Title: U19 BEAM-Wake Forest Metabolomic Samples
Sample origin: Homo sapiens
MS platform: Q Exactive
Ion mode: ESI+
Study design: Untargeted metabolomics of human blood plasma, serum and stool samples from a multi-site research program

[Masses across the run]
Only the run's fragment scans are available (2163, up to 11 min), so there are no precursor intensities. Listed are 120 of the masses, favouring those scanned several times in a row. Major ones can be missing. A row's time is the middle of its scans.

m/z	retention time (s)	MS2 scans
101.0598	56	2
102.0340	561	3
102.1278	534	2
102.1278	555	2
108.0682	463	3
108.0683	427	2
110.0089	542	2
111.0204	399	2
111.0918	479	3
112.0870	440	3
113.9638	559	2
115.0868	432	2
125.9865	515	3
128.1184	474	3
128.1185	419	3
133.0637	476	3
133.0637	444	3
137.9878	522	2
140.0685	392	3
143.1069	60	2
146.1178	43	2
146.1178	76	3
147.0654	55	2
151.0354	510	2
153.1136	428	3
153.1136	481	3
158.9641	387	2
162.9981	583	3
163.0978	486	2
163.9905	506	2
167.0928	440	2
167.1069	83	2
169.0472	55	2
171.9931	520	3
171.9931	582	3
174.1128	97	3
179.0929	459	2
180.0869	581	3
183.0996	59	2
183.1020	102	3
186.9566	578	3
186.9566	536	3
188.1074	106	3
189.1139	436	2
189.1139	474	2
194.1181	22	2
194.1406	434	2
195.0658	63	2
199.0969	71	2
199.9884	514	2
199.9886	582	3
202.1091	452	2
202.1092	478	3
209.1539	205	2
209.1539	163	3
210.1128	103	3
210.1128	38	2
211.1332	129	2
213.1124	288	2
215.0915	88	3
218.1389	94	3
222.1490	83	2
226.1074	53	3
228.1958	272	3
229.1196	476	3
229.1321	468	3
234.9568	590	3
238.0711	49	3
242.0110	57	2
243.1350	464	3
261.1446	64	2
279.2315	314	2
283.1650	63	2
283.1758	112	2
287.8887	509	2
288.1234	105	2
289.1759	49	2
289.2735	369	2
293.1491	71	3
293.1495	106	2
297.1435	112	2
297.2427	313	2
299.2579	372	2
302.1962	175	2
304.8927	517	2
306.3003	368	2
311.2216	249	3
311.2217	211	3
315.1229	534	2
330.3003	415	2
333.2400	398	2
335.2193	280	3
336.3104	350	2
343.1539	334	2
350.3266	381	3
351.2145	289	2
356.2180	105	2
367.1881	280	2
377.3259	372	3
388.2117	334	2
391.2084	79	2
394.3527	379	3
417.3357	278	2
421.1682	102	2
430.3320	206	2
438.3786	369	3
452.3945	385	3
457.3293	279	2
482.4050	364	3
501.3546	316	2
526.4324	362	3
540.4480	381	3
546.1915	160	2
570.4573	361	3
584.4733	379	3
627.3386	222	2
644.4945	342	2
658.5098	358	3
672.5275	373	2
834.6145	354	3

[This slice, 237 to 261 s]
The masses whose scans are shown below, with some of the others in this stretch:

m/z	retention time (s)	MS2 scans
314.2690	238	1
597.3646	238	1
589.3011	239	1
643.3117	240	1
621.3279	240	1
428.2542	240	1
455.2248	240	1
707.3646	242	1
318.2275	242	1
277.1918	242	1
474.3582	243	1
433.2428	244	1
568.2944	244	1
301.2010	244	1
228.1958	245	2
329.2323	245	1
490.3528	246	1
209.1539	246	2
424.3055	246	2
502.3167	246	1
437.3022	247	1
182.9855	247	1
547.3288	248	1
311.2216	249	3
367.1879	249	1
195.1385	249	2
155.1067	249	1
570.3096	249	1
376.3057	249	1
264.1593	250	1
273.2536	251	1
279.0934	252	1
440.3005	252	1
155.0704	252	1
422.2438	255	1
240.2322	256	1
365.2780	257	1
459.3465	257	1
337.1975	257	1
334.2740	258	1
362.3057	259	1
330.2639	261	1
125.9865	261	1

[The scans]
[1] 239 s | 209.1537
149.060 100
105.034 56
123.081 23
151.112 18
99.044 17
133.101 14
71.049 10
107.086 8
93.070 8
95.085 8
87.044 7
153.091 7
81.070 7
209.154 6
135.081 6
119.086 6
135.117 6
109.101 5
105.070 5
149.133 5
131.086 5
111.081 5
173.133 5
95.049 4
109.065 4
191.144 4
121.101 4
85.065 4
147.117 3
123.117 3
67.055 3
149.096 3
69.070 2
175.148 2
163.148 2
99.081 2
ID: Ion C13H21O2+, likely [M+H]+ of C13H20O2; structure open.
Assigned peaks:
m/z 209.154 C13H21O2+ precursor
m/z 191.144 C13H19O+
m/z 173.133 C13H17+
m/z 153.091 C9H13O2+
m/z 151.112 C10H15O+
m/z 149.133 C11H17+
m/z 135.117 C10H15+
m/z 135.081 C9H11O+
m/z 133.101 C10H13+
m/z 131.086 C10H11+
m/z 123.081 C8H11O+
m/z 121.101 C9H13+
m/z 119.086 C9H11+
m/z 111.081 C7H11O+
m/z 109.101 C8H13+
m/z 109.065 C7H9O+
m/z 107.086 C8H11+
m/z 105.070 C8H9+
m/z 105.034 C7H5O+
m/z 99.044 C5H7O2+
m/z 95.085 C7H11+
m/z 95.049 C6H7O+
m/z 93.070 C7H9+
m/z 87.044 C4H7O2+
m/z 85.065 C5H9O+
m/z 81.070 C6H9+
m/z 71.049 C4H7O+
Chance of each structure for C13H20O2 [M+H]+:
CC(=O)C=CC12OC1(C)CCCC2(C)C 0.13
CC1=CC(=O)CC(C)(C)C1C=CC(C)O 0.06
none of these 0.81

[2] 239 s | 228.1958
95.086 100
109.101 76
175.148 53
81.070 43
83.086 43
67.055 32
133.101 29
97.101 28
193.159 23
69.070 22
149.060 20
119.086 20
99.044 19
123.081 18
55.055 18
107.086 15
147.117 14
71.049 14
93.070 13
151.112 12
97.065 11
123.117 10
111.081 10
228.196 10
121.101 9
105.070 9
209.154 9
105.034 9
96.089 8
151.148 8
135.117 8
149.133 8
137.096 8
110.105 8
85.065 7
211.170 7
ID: The ion is C13H26NO2+. Class: Fatty Acyls.
Assigned peaks:
m/z 228.196 C13H26NO2+ precursor
m/z 211.170 C13H23O2+
m/z 193.159 C13H21O+
m/z 175.148 C13H19+
m/z 151.148 C11H19+
m/z 151.112 C10H15O+
m/z 149.133 C11H17+
m/z 147.117 C11H15+
m/z 135.117 C10H15+
m/z 133.101 C10H13+
m/z 123.117 C9H15+
m/z 123.081 C8H11O+
m/z 121.101 C9H13+
m/z 119.086 C9H11+
m/z 111.081 C7H11O+
m/z 109.101 C8H13+
m/z 107.086 C8H11+
m/z 105.070 C8H9+
m/z 99.044 C5H7O2+
m/z 97.101 C7H13+
m/z 97.065 C6H9O+
m/z 95.086 C7H11+
m/z 93.070 C7H9+
m/z 85.065 C5H9O+
m/z 83.086 C6H11+
m/z 81.070 C6H9+
m/z 71.049 C4H7O+
m/z 69.070 C5H9+
m/z 67.055 C5H7+
m/z 55.055 C4H7+

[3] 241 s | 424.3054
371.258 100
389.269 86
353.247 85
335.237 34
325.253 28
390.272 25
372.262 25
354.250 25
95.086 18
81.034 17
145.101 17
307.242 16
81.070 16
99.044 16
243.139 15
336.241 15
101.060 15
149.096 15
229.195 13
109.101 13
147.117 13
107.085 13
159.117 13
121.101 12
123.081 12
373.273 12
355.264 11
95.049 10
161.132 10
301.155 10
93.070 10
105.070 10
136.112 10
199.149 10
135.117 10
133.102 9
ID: Likely CC(CCC(=O)O)C1CCC2C3C(=O)C(O)C4CC(O)CCC4(C)C3CCC12C or a close isomer (C24H38O5, [M+NH4]+). Class: Steroids and steroid derivatives.
Assigned peaks:
m/z 389.269 C24H37O4+
m/z 371.258 C24H35O3+
m/z 353.247 C24H33O2+
m/z 335.237 C24H31O+
m/z 325.253 C23H33O+
m/z 307.242 C23H31+
m/z 229.195 C17H25+
m/z 199.149 C15H19+
m/z 161.132 C12H17+
m/z 159.117 C12H15+
m/z 149.096 C10H13O+
m/z 147.117 C11H15+
m/z 145.101 C11H13+
m/z 135.117 C10H15+
m/z 133.102 C10H13+
m/z 123.081 C8H11O+
m/z 121.101 C9H13+
m/z 109.101 C8H13+
m/z 107.085 C8H11+
m/z 105.070 C8H9+
m/z 101.060 C5H9O2+
m/z 99.044 C5H7O2+
m/z 95.086 C7H11+
m/z 95.049 C6H7O+
m/z 93.070 C7H9+
m/z 81.070 C6H9+
m/z 81.034 C5H5O+
Chance of each structure for C24H38O5 [M+NH4]+:
CC(CCC(=O)O)C1CCC2C3C(=O)C(O)C4CC(O)CCC4(C)C3CCC12C 0.14
none of these 0.86

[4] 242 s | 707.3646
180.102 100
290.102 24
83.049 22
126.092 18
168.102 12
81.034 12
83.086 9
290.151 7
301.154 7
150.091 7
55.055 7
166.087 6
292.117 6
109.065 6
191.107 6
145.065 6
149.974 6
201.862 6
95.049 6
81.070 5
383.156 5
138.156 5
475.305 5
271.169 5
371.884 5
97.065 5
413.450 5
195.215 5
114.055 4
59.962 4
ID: Low-mass fragments fit 168.102 C9H14NO2+, 166.087 C9H12NO2+, 150.091 C9H12NO+, 126.092 C7H12NO+, 109.065 C7H9O+, 95.049 C6H7O+, 83.086 C6H11+, 83.049 C5H7O+, 81.070 C6H9+, 81.034 C5H5O+, 55.055 C4H7+. Formula: undetermined. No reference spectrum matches.

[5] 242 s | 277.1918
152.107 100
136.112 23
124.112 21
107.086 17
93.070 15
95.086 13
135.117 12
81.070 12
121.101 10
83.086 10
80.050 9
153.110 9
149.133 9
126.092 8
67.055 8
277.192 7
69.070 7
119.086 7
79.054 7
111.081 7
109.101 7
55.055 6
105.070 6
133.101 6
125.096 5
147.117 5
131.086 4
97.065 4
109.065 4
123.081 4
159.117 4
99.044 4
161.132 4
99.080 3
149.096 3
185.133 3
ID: Low-mass fragments fit 152.107 C9H14NO+, 149.133 C11H17+, 136.112 C9H14N+, 135.117 C10H15+, 133.101 C10H13+, 126.092 C7H12NO+, 124.112 C8H14N+, 121.101 C9H13+, 119.086 C9H11+, 111.081 C7H11O+, 109.101 C8H13+, 107.086 C8H11+, 105.070 C8H9+, 95.086 C7H11+, 93.070 C7H9+, 83.086 C6H11+, 81.070 C6H9+, 80.050 C5H6N+, 79.054 C6H7+, 69.070 C5H9+, 67.055 C5H7+, 55.055 C4H7+. Candidate ion formulas, none certain: C16H25N2O2+ 0.23. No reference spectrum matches.

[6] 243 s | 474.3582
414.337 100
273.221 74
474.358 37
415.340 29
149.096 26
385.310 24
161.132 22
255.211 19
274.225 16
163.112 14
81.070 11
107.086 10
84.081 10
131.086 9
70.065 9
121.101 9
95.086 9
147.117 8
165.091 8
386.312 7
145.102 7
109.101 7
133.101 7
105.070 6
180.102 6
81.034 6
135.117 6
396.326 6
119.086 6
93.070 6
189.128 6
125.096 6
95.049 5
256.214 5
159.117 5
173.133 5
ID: The ion is C29H48NO4+. Class: Steroids and steroid derivatives.
Assigned peaks:
m/z 474.358 C29H48NO4+ precursor
m/z 414.337 C27H44NO2+
m/z 396.326 C27H42NO+
m/z 385.310 C26H41O2+
m/z 273.221 C19H29O+
m/z 255.211 C19H27+
m/z 189.128 C13H17O+
m/z 180.102 C10H14NO2+
m/z 173.133 C13H17+
m/z 165.091 C10H13O2+
m/z 163.112 C11H15O+
m/z 161.132 C12H17+
m/z 159.117 C12H15+
m/z 149.096 C10H13O+
m/z 147.117 C11H15+
m/z 145.102 C11H13+
m/z 135.117 C10H15+
m/z 133.101 C10H13+
m/z 131.086 C10H11+
m/z 125.096 C8H13O+
m/z 121.101 C9H13+
m/z 119.086 C9H11+
m/z 109.101 C8H13+
m/z 107.086 C8H11+
m/z 105.070 C8H9+
m/z 95.086 C7H11+
m/z 95.049 C6H7O+
m/z 93.070 C7H9+
m/z 84.081 C5H10N+
m/z 81.070 C6H9+
m/z 81.034 C5H5O+
m/z 70.065 C4H8N+

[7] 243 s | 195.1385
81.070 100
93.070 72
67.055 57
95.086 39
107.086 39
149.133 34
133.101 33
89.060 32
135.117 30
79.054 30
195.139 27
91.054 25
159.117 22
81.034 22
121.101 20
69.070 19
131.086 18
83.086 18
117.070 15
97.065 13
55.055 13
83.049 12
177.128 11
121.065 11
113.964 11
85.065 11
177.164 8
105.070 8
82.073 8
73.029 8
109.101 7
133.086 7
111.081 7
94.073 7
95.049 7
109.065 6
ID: The ion is C12H19O2+.
Assigned peaks:
m/z 195.139 C12H19O2+ precursor
m/z 177.128 C12H17O+
m/z 159.117 C12H15+
m/z 149.133 C11H17+
m/z 135.117 C10H15+
m/z 133.101 C10H13+
m/z 131.086 C10H11+
m/z 121.101 C9H13+
m/z 121.065 C8H9O+
m/z 117.070 C9H9+
m/z 111.081 C7H11O+
m/z 109.101 C8H13+
m/z 109.065 C7H9O+
m/z 107.086 C8H11+
m/z 105.070 C8H9+
m/z 97.065 C6H9O+
m/z 95.086 C7H11+
m/z 95.049 C6H7O+
m/z 93.070 C7H9+
m/z 91.054 C7H7+
m/z 85.065 C5H9O+
m/z 83.086 C6H11+
m/z 83.049 C5H7O+
m/z 81.070 C6H9+
m/z 81.034 C5H5O+
m/z 79.054 C6H7+
m/z 73.029 C3H5O2+
m/z 69.070 C5H9+
m/z 67.055 C5H7+
m/z 55.055 C4H7+

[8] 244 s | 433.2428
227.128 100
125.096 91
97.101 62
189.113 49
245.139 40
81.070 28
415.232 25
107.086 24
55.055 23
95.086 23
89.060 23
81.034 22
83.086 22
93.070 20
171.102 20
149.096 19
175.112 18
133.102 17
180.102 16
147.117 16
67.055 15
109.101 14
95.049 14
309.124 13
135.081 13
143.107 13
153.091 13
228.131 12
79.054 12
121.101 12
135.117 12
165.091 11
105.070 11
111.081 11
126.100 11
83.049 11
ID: Tentative composition C21H37O9+.
Assigned peaks:
m/z 415.232 C21H35O8+
m/z 245.139 C12H21O5+
m/z 227.128 C12H19O4+
m/z 189.113 C9H17O4+
m/z 175.112 C12H15O+
m/z 171.102 C9H15O3+
m/z 165.091 C10H13O2+
m/z 153.091 C9H13O2+
m/z 149.096 C10H13O+
m/z 147.117 C11H15+
m/z 143.107 C8H15O2+
m/z 135.117 C10H15+
m/z 135.081 C9H11O+
m/z 133.102 C10H13+
m/z 125.096 C8H13O+
m/z 121.101 C9H13+
m/z 111.081 C7H11O+
m/z 109.101 C8H13+
m/z 107.086 C8H11+
m/z 105.070 C8H9+
m/z 97.101 C7H13+
m/z 95.086 C7H11+
m/z 95.049 C6H7O+
m/z 93.070 C7H9+
m/z 89.060 C4H9O2+
m/z 83.086 C6H11+
m/z 83.049 C5H7O+
m/z 81.070 C6H9+
m/z 81.034 C5H5O+
m/z 79.054 C6H7+
m/z 67.055 C5H7+
m/z 55.055 C4H7+

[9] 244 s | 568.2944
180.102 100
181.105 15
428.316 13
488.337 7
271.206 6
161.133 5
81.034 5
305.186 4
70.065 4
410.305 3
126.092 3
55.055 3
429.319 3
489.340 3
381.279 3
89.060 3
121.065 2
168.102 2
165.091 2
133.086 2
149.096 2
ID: Candidate ion formulas, none certain: C29H46NO8S+ 0.82. If C29H46NO8S+: fragment formulas: 488.337 C29H46NO5+, 428.316 C27H42NO3+, 271.206 C19H27O+, 180.102 C10H14NO2+, 161.133 C12H17+, 81.034 C5H5O+. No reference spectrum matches.

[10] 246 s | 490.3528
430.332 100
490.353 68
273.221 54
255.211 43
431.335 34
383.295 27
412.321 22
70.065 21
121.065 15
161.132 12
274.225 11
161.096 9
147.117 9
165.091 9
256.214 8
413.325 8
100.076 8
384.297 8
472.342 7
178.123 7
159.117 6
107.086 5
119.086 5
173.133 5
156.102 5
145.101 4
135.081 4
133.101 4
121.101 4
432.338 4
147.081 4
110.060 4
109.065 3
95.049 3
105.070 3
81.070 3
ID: The ion is C29H48NO5+. Class: Steroids and steroid derivatives.
Assigned peaks:
m/z 490.353 C29H48NO5+ precursor
m/z 472.342 C29H46NO4+
m/z 430.332 C27H44NO3+
m/z 412.321 C27H42NO2+
m/z 383.295 C26H39O2+
m/z 273.221 C19H29O+
m/z 255.211 C19H27+
m/z 178.123 C11H16NO+
m/z 173.133 C13H17+
m/z 165.091 C10H13O2+
m/z 161.132 C12H17+
m/z 161.096 C11H13O+
m/z 159.117 C12H15+
m/z 156.102 C8H14NO2+
m/z 147.117 C11H15+
m/z 145.101 C11H13+
m/z 135.081 C9H11O+
m/z 133.101 C10H13+
m/z 121.101 C9H13+
m/z 121.065 C8H9O+
m/z 119.086 C9H11+
m/z 107.086 C8H11+
m/z 100.076 C5H10NO+
m/z 70.065 C4H8N+

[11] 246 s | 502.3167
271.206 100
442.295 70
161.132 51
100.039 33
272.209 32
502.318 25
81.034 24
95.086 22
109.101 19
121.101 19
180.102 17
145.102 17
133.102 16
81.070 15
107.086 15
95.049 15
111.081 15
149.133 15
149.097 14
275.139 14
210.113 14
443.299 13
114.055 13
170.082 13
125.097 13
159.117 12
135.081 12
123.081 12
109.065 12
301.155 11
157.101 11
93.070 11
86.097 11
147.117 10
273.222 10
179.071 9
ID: Tentative composition C29H44NO6+.
Assigned peaks:
m/z 502.318 C29H44NO6+ precursor
m/z 442.295 C27H40NO4+
m/z 273.222 C19H29O+
m/z 271.206 C19H27O+
m/z 210.113 C11H16NO3+
m/z 180.102 C10H14NO2+
m/z 179.071 C10H11O3+
m/z 170.082 C8H12NO3+
m/z 161.132 C12H17+
m/z 159.117 C12H15+
m/z 157.101 C12H13+
m/z 149.133 C11H17+
m/z 149.097 C10H13O+
m/z 147.117 C11H15+
m/z 145.102 C11H13+
m/z 135.081 C9H11O+
m/z 133.102 C10H13+
m/z 125.097 C8H13O+
m/z 123.081 C8H11O+
m/z 121.101 C9H13+
m/z 114.055 C5H8NO2+
m/z 111.081 C7H11O+
m/z 109.101 C8H13+
m/z 109.065 C7H9O+
m/z 107.086 C8H11+
m/z 100.039 C4H6NO2+
m/z 95.086 C7H11+
m/z 95.049 C6H7O+
m/z 93.070 C7H9+
m/z 86.097 C5H12N+
m/z 81.070 C6H9+
m/z 81.034 C5H5O+

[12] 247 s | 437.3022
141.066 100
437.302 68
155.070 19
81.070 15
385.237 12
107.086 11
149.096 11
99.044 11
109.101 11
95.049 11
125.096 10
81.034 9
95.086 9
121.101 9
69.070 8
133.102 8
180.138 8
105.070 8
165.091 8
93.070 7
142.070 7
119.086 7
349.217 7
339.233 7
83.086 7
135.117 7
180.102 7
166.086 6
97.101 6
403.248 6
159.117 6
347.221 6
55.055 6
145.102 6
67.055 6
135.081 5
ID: Tentative composition C24H41N2O5+. A better scan would help confirm this.
Assigned peaks:
m/z 437.302 C24H41N2O5+ precursor
m/z 347.221 C21H31O4+
m/z 339.233 C23H31O2+
m/z 180.138 C11H18NO+
m/z 180.102 C10H14NO2+
m/z 166.086 C9H12NO2+
m/z 165.091 C10H13O2+
m/z 159.117 C12H15+
m/z 155.070 C8H11O3+
m/z 149.096 C10H13O+
m/z 145.102 C11H13+
m/z 141.066 C6H9N2O2+
m/z 135.117 C10H15+
m/z 135.081 C9H11O+
m/z 133.102 C10H13+
m/z 125.096 C8H13O+
m/z 121.101 C9H13+
m/z 119.086 C9H11+
m/z 109.101 C8H13+
m/z 107.086 C8H11+
m/z 105.070 C8H9+
m/z 99.044 C5H7O2+
m/z 97.101 C7H13+
m/z 95.086 C7H11+
m/z 95.049 C6H7O+
m/z 93.070 C7H9+
m/z 83.086 C6H11+
m/z 81.070 C6H9+
m/z 81.034 C5H5O+
m/z 69.070 C5H9+
m/z 67.055 C5H7+
m/z 55.055 C4H7+

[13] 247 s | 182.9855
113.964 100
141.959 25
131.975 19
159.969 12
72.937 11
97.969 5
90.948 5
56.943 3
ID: Likely inorganic or metal-containing ion.

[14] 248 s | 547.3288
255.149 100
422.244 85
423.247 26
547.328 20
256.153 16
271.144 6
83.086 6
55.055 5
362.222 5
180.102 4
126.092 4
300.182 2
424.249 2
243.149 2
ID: Ion C32H43N4O4+, likely [M+H]+ of C32H42N4O4; structure open. Class: Tetrapyrroles and derivatives.
Assigned peaks:
m/z 547.328 C32H43N4O4+ precursor
m/z 422.244 C25H32N3O3+
m/z 362.222 C23H28N3O+
m/z 271.144 C16H19N2O2+
m/z 255.149 C16H19N2O+
m/z 180.102 C10H14NO2+
m/z 126.092 C7H12NO+
m/z 83.086 C6H11+
m/z 55.055 C4H7+

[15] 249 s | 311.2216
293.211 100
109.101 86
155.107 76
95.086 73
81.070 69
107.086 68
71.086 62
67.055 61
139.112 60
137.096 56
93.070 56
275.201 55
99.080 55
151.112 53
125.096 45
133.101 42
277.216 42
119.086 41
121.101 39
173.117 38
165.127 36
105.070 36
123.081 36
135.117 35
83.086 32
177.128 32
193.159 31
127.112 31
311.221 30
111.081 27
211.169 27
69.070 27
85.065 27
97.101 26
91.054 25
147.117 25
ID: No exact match. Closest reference: FA 18:2;O ([M+H-H2O]+ 279.2319), shifted by +31.9898 (+O2). That gives C18H31O4+. The link is tentative.
Assigned peaks:
m/z 311.221 C18H31O4+ precursor
m/z 293.211 C18H29O3+
m/z 275.201 C18H27O2+
m/z 165.127 C11H17O+
m/z 155.107 C9H15O2+
m/z 147.117 C11H15+
m/z 139.112 C9H15O+
m/z 135.117 C10H15+
m/z 133.101 C10H13+
m/z 121.101 C9H13+
m/z 119.086 C9H11+
m/z 111.081 C7H11O+
m/z 109.101 C8H13+
m/z 107.086 C8H11+
m/z 105.070 C8H9+
m/z 99.080 C6H11O+
m/z 97.101 C7H13+
m/z 95.086 C7H11+
m/z 93.070 C7H9+
m/z 91.054 C7H7+
m/z 83.086 C6H11+
m/z 81.070 C6H9+
m/z 71.086 C5H11+
m/z 69.070 C5H9+
m/z 67.055 C5H7+

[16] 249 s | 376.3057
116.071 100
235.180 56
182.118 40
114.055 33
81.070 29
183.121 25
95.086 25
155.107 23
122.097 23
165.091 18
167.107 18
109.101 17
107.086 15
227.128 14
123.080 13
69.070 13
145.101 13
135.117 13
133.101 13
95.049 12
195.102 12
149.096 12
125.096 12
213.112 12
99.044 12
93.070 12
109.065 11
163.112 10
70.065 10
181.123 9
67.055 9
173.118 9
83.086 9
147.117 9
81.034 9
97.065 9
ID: Tentative composition C20H42NO5+.
Assigned peaks:
m/z 195.102 C11H15O3+
m/z 182.118 C10H16NO2+
m/z 181.123 C11H17O2+
m/z 173.118 C9H17O3+
m/z 167.107 C10H15O2+
m/z 165.091 C10H13O2+
m/z 163.112 C11H15O+
m/z 155.107 C9H15O2+
m/z 149.096 C10H13O+
m/z 147.117 C11H15+
m/z 145.101 C11H13+
m/z 135.117 C10H15+
m/z 133.101 C10H13+
m/z 125.096 C8H13O+
m/z 123.080 C8H11O+
m/z 109.101 C8H13+
m/z 109.065 C7H9O+
m/z 107.086 C8H11+
m/z 99.044 C5H7O2+
m/z 97.065 C6H9O+
m/z 95.086 C7H11+
m/z 95.049 C6H7O+
m/z 93.070 C7H9+
m/z 83.086 C6H11+
m/z 81.070 C6H9+
m/z 81.034 C5H5O+
m/z 69.070 C5H9+
m/z 67.055 C5H7+

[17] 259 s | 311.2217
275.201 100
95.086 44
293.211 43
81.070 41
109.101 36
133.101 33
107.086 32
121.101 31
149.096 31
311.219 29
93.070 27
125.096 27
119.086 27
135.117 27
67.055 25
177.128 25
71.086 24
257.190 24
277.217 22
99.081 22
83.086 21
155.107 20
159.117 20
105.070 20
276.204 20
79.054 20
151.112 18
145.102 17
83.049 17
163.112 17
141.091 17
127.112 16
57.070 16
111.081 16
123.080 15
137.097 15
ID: The ion is C18H31O4+.
Assigned peaks:
m/z 311.219 C18H31O4+ precursor
m/z 293.211 C18H29O3+
m/z 275.201 C18H27O2+
m/z 257.190 C18H25O+
m/z 177.128 C12H17O+
m/z 163.112 C11H15O+
m/z 159.117 C12H15+
m/z 155.107 C9H15O2+
m/z 151.112 C10H15O+
m/z 149.096 C10H13O+
m/z 145.102 C11H13+
m/z 141.091 C8H13O2+
m/z 137.097 C9H13O+
m/z 135.117 C10H15+
m/z 133.101 C10H13+
m/z 127.112 C8H15O+
m/z 125.096 C8H13O+
m/z 123.080 C8H11O+
m/z 121.101 C9H13+
m/z 119.086 C9H11+
m/z 111.081 C7H11O+
m/z 109.101 C8H13+
m/z 107.086 C8H11+
m/z 105.070 C8H9+
m/z 99.081 C6H11O+
m/z 95.086 C7H11+
m/z 93.070 C7H9+
m/z 83.086 C6H11+
m/z 83.049 C5H7O+
m/z 81.070 C6H9+
m/z 79.054 C6H7+
m/z 71.086 C5H11+
m/z 67.055 C5H7+
m/z 57.070 C4H9+

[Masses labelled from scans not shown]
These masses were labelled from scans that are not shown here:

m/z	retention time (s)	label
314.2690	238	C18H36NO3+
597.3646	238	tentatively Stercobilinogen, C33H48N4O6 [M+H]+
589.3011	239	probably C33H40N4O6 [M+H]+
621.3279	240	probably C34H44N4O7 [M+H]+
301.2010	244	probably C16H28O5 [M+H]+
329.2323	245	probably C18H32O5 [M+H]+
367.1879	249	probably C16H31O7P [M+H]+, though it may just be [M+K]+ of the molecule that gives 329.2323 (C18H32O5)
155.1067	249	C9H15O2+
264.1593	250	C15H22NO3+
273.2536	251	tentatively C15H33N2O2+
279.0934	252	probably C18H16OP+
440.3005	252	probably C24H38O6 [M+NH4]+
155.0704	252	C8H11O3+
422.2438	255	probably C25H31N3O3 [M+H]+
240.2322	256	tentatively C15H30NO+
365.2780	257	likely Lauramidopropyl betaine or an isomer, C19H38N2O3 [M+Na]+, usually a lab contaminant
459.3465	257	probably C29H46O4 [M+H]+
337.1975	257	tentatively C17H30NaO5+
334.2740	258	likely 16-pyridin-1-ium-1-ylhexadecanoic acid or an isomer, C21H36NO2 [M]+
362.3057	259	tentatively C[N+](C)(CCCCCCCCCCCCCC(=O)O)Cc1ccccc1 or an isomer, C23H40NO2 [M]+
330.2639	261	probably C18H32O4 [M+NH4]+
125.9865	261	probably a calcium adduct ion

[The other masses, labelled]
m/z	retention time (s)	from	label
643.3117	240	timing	probably [M+Na]+ of the molecule that gives 621.3279 (C34H44N4O7)
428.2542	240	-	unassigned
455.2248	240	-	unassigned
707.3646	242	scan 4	unassigned
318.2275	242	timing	probably [M+NH4]+ of the molecule that gives 301.2010 (C16H28O5)
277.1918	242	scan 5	unassigned
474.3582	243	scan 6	C29H48NO4+
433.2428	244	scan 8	tentatively C21H37O9+
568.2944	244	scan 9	unassigned
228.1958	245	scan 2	C13H26NO2+
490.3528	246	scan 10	C29H48NO5+
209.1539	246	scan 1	probably C13H20O2 [M+H]+
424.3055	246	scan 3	likely CC(CCC(=O)O)C1CCC2C3C(=O)C(O)C4CC(O)CCC4(C)C3CCC12C or an isomer, C24H38O5 [M+NH4]+
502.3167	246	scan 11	tentatively C29H44NO6+
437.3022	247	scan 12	tentatively C24H41N2O5+
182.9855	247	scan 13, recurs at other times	probably an inorganic or metal-containing ion (perhaps background, or a peak's tail)
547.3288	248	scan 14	probably C32H42N4O4 [M+H]+
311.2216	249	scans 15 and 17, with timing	probably [M+H-H2O]+ of the molecule that gives 329.2323 (C18H32O5)
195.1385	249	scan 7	C12H19O2+
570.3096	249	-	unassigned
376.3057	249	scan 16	tentatively C20H42NO5+

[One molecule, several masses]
- At 240 s, 2 masses probably come from one molecule, C34H44N4O7: 621.3279 [M+H]+ and 643.3117 [M+Na]+.
- At 244 s, 2 masses probably come from one molecule, C16H28O5: 301.2010 [M+H]+ and 318.2275 [M+NH4]+.
- At 245 s, 2 masses probably come from one molecule, C18H32O5: 329.2323 [M+H]+ and 311.2216 [M+H-H2O]+.